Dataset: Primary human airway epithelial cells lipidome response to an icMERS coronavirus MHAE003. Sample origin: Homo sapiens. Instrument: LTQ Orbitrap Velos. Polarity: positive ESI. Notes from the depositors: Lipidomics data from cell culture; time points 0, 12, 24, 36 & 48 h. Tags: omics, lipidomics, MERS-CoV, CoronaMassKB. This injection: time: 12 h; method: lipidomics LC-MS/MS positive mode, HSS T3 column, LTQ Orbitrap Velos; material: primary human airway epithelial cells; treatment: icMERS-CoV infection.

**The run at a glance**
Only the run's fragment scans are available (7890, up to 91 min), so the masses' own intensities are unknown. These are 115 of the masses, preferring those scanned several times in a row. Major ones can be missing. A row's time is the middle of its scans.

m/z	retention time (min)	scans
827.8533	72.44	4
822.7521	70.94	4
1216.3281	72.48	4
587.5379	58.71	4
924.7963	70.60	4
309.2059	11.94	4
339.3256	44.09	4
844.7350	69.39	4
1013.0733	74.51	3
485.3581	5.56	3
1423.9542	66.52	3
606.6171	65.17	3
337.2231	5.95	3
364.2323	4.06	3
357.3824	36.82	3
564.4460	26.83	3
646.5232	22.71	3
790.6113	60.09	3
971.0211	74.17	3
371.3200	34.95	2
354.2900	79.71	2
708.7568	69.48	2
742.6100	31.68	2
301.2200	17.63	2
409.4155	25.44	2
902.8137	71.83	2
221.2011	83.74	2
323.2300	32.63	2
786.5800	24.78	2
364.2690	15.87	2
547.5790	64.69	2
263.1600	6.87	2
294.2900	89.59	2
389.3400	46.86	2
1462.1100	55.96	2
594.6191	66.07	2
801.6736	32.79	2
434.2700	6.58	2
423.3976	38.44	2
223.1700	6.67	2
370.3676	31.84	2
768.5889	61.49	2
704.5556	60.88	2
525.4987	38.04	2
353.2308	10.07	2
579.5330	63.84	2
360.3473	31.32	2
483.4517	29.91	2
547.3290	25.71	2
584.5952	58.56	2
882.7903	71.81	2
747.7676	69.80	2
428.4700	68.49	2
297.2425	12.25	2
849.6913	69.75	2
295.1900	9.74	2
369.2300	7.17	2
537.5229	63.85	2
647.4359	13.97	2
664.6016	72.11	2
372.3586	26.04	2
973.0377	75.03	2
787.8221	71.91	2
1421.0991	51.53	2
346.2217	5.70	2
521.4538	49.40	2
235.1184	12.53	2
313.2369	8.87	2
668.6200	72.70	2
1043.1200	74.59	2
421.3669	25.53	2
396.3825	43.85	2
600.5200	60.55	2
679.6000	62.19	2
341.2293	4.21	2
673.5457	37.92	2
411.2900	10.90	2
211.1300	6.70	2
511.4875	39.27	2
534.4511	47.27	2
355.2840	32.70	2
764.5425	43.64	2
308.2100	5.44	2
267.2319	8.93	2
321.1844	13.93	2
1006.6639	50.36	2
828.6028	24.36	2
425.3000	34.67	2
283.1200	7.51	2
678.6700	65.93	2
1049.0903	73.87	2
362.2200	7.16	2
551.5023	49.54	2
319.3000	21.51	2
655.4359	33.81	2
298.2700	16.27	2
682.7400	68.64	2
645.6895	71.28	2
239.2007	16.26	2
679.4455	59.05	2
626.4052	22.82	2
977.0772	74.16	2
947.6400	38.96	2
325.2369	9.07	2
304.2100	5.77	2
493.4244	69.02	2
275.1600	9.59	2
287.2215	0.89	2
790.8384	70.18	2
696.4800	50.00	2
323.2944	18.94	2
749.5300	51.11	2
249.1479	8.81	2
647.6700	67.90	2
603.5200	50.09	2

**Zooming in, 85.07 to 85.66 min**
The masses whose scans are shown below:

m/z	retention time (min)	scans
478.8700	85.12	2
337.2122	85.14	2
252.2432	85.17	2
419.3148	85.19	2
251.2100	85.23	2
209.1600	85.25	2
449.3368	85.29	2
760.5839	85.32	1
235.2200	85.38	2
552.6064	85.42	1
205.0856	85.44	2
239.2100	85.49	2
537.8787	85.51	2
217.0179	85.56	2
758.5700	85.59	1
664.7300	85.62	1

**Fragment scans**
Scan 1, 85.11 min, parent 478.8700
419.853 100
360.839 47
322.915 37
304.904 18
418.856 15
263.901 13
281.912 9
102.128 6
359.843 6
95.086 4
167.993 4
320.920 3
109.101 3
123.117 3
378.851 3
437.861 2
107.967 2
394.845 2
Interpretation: Reads as inorganic or metal-containing ion. (p = 0.80)

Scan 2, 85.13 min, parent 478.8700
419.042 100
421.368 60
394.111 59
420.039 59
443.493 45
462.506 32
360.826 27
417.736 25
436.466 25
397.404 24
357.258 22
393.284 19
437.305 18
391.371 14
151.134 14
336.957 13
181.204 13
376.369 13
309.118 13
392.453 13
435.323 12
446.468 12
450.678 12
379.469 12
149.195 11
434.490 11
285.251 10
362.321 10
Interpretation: Reads as inorganic or metal-containing ion. This scan alone may not settle the call. (p = 0.78)

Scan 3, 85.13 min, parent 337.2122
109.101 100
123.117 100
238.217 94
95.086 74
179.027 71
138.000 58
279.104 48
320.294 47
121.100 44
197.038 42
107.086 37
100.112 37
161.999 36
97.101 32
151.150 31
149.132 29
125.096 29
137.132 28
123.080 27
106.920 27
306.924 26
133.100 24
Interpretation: By mass alone: 149.132 C11H17+, 137.132 C10H17+, 123.117 C9H15+, 121.100 C9H13+, 109.101 C8H13+, 107.086 C8H11+, 100.112 C6H14N+, 97.101 C7H13+, 95.086 C7H11+. No formula scored well. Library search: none.

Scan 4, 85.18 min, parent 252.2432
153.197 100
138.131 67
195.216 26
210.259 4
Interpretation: Ion formula C15H30N3+; adduct and structure open. This scan alone may not settle the call. Some main peaks are unassigned, so the spectrum may be mixed.

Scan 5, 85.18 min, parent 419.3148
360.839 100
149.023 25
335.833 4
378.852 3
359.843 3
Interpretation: Likely formula C26H42O4 ([M+H]+, ion C26H43O4+). Some main peaks are unassigned, so the spectrum may be mixed.

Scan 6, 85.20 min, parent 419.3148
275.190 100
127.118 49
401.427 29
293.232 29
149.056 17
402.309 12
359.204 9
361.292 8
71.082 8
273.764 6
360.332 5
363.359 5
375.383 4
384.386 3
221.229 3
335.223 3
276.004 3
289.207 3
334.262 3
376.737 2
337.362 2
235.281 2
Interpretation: Tentative composition C26H43O4+. Some main peaks are unassigned, so the spectrum may be mixed.

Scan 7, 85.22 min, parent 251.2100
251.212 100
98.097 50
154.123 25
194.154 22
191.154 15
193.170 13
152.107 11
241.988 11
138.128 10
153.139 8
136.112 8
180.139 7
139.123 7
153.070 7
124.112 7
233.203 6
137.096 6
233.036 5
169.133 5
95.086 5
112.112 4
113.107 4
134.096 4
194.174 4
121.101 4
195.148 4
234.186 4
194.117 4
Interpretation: Ranked ion formulas (unconfirmed): C15H27N2O+, score 0.82. The first would be C15H26N2O as [M+H]+. If C15H27N2O+: fragments: 234.186 C15H24NO+, 233.203 C15H25N2+, 194.154 C12H20NO+, 193.170 C12H21N2+, 191.154 C12H19N2+, 180.139 C11H18NO+, 169.133 C9H17N2O+, 154.123 C9H16NO+, 153.139 C9H17N2+, 152.107 C9H14NO+, 139.123 C8H15N2+, 138.128 C9H16N+, 137.096 C9H13O+, 136.112 C9H14N+, 134.096 C9H12N+, 124.112 C8H14N+, 121.101 C9H13+, 113.107 C6H13N2+, 112.112 C7H14N+, 98.097 C6H12N+, 95.086 C7H11+. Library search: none.

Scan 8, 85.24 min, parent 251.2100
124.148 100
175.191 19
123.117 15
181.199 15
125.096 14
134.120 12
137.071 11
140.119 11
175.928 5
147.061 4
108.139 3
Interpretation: By mass alone: 123.117 C9H15+. No formula scored well. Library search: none.

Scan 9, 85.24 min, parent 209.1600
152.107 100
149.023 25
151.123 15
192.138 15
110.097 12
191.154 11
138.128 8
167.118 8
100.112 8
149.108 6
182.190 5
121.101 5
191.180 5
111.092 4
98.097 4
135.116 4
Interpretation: No formula scored well. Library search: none.

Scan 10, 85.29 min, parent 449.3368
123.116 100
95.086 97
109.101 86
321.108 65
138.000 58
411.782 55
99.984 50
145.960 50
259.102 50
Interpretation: Tentative composition C26H45N2O4+.

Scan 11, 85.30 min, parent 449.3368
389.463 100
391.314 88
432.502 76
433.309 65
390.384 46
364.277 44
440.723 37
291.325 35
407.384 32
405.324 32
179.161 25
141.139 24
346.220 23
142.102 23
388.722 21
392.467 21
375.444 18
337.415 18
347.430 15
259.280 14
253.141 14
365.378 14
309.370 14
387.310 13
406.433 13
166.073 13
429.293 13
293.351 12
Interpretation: Tentative composition C26H45N2O4+. This scan alone may not settle the call.

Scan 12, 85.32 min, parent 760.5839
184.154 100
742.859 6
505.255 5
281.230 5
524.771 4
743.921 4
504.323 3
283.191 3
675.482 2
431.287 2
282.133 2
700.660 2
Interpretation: Tentative composition C42H83NO8P+. This scan alone may not settle the call. Some main peaks are unassigned, so the spectrum may be mixed.

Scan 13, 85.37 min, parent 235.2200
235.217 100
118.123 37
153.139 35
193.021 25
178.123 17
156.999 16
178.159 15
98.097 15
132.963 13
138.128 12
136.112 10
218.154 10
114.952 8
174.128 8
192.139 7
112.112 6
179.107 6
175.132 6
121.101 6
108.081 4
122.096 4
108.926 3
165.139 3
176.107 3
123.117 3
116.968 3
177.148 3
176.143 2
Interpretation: No formula scored well. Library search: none.

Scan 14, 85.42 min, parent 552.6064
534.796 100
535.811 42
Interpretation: Reads as inorganic or metal-containing ion. This scan alone may not settle the call. (p = 0.78)

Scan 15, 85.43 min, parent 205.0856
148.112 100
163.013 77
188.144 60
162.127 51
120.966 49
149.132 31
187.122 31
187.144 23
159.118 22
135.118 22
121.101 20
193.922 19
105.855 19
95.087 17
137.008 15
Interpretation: No formula scored well. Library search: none.

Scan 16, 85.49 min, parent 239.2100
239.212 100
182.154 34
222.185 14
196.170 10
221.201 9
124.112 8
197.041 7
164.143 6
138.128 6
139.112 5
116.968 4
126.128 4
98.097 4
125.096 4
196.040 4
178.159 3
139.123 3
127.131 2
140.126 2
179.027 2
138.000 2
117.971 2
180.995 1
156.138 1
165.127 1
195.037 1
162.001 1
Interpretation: Likely formula C14H26N2O ([M+H]+, ion C14H27N2O+). (p = 0.71).
Annotated peaks:
- m/z 98.097 C6H12N+
- m/z 124.112 C8H14N+
- m/z 125.096 C8H13O+
- m/z 126.128 C8H16N+
- m/z 138.128 C9H16N+
- m/z 139.112 C9H15O+
- m/z 139.123 C8H15N2+
- m/z 164.143 C11H18N+ (loss of C3H9NO)
- m/z 178.159 C12H20N+ (loss of C2H7NO)
- m/z 182.154 C11H20NO+ (loss of C3H7N)
- m/z 196.170 C12H22NO+ (loss of C2H5N)
- m/z 221.201 C14H25N2+ (loss of H2O)
- m/z 222.185 C14H24NO+ (loss of NH3)
- m/z 239.212 C14H27N2O+ precursor

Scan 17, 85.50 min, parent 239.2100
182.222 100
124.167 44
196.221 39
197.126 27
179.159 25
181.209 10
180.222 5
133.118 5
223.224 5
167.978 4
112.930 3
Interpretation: Ion formula C14H27N2O+; adduct and structure open. This scan alone may not settle the call. Some main peaks are unassigned, so the spectrum may be mixed.

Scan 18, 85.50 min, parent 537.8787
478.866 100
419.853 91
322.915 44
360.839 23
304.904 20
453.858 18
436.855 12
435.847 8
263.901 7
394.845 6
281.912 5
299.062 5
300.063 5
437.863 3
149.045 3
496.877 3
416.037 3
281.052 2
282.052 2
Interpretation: Reads as inorganic or metal-containing ion. (p = 0.80)

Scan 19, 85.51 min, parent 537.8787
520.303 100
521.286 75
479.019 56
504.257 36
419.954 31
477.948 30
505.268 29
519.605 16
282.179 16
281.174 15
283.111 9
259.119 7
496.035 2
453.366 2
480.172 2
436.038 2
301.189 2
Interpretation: Reads as inorganic or metal-containing ion. This scan alone may not settle the call. (p = 0.78)

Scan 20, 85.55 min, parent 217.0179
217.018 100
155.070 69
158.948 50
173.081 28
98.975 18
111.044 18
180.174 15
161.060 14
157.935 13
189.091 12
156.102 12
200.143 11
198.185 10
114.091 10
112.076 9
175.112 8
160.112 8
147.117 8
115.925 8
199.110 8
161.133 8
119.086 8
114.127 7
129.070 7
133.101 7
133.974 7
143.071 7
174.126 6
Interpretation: No formula scored well. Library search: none.

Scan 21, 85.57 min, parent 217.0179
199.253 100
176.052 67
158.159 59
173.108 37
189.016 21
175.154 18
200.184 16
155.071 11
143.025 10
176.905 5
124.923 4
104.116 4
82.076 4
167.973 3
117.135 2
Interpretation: No formula scored well. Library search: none.

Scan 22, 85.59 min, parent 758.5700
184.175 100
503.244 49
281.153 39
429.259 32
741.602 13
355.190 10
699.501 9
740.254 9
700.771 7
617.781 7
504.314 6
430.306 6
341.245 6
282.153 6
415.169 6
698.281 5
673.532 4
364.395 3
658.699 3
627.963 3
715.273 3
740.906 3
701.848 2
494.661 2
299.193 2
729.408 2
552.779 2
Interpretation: Tentative composition C42H81NO8P+. This scan alone may not settle the call. Some main peaks are unassigned, so the spectrum may be mixed.

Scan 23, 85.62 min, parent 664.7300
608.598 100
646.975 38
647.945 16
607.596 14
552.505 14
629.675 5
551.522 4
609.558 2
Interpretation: Reads as inorganic or metal-containing ion. (p = 0.80)

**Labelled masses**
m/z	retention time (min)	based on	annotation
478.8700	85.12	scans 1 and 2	probably an inorganic or metal-containing ion
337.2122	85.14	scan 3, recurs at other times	unknown (perhaps background, or a peak's tail)
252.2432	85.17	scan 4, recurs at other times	probably C15H30N3+ (the spectrum may be mixed) (perhaps background, or a peak's tail)
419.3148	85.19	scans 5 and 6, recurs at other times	probably C26H42O4 [M+H]+ (the spectrum may be mixed) (perhaps background, or a peak's tail)
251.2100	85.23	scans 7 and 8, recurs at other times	unknown (perhaps background, or a peak's tail)
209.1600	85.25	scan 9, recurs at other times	unknown (perhaps background, or a peak's tail)
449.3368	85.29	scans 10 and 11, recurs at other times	tentatively C26H45N2O4+ (perhaps background, or a peak's tail)
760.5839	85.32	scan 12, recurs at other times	tentatively C42H83NO8P+ (the spectrum may be mixed) (perhaps background, or a peak's tail)
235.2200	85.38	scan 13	unknown
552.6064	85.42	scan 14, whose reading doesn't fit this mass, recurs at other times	unknown (perhaps background, or a peak's tail)
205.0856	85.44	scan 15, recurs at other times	unknown (perhaps background, or a peak's tail)
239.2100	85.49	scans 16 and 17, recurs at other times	probably C14H26N2O [M+H]+ (perhaps background, or a peak's tail)
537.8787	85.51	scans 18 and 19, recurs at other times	probably an inorganic or metal-containing ion (perhaps background, or a peak's tail)
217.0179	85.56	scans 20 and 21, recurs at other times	unknown (perhaps background, or a peak's tail)
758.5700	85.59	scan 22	tentatively C42H81NO8P+ (the spectrum may be mixed)
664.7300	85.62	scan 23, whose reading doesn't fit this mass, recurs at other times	unknown (perhaps background, or a peak's tail)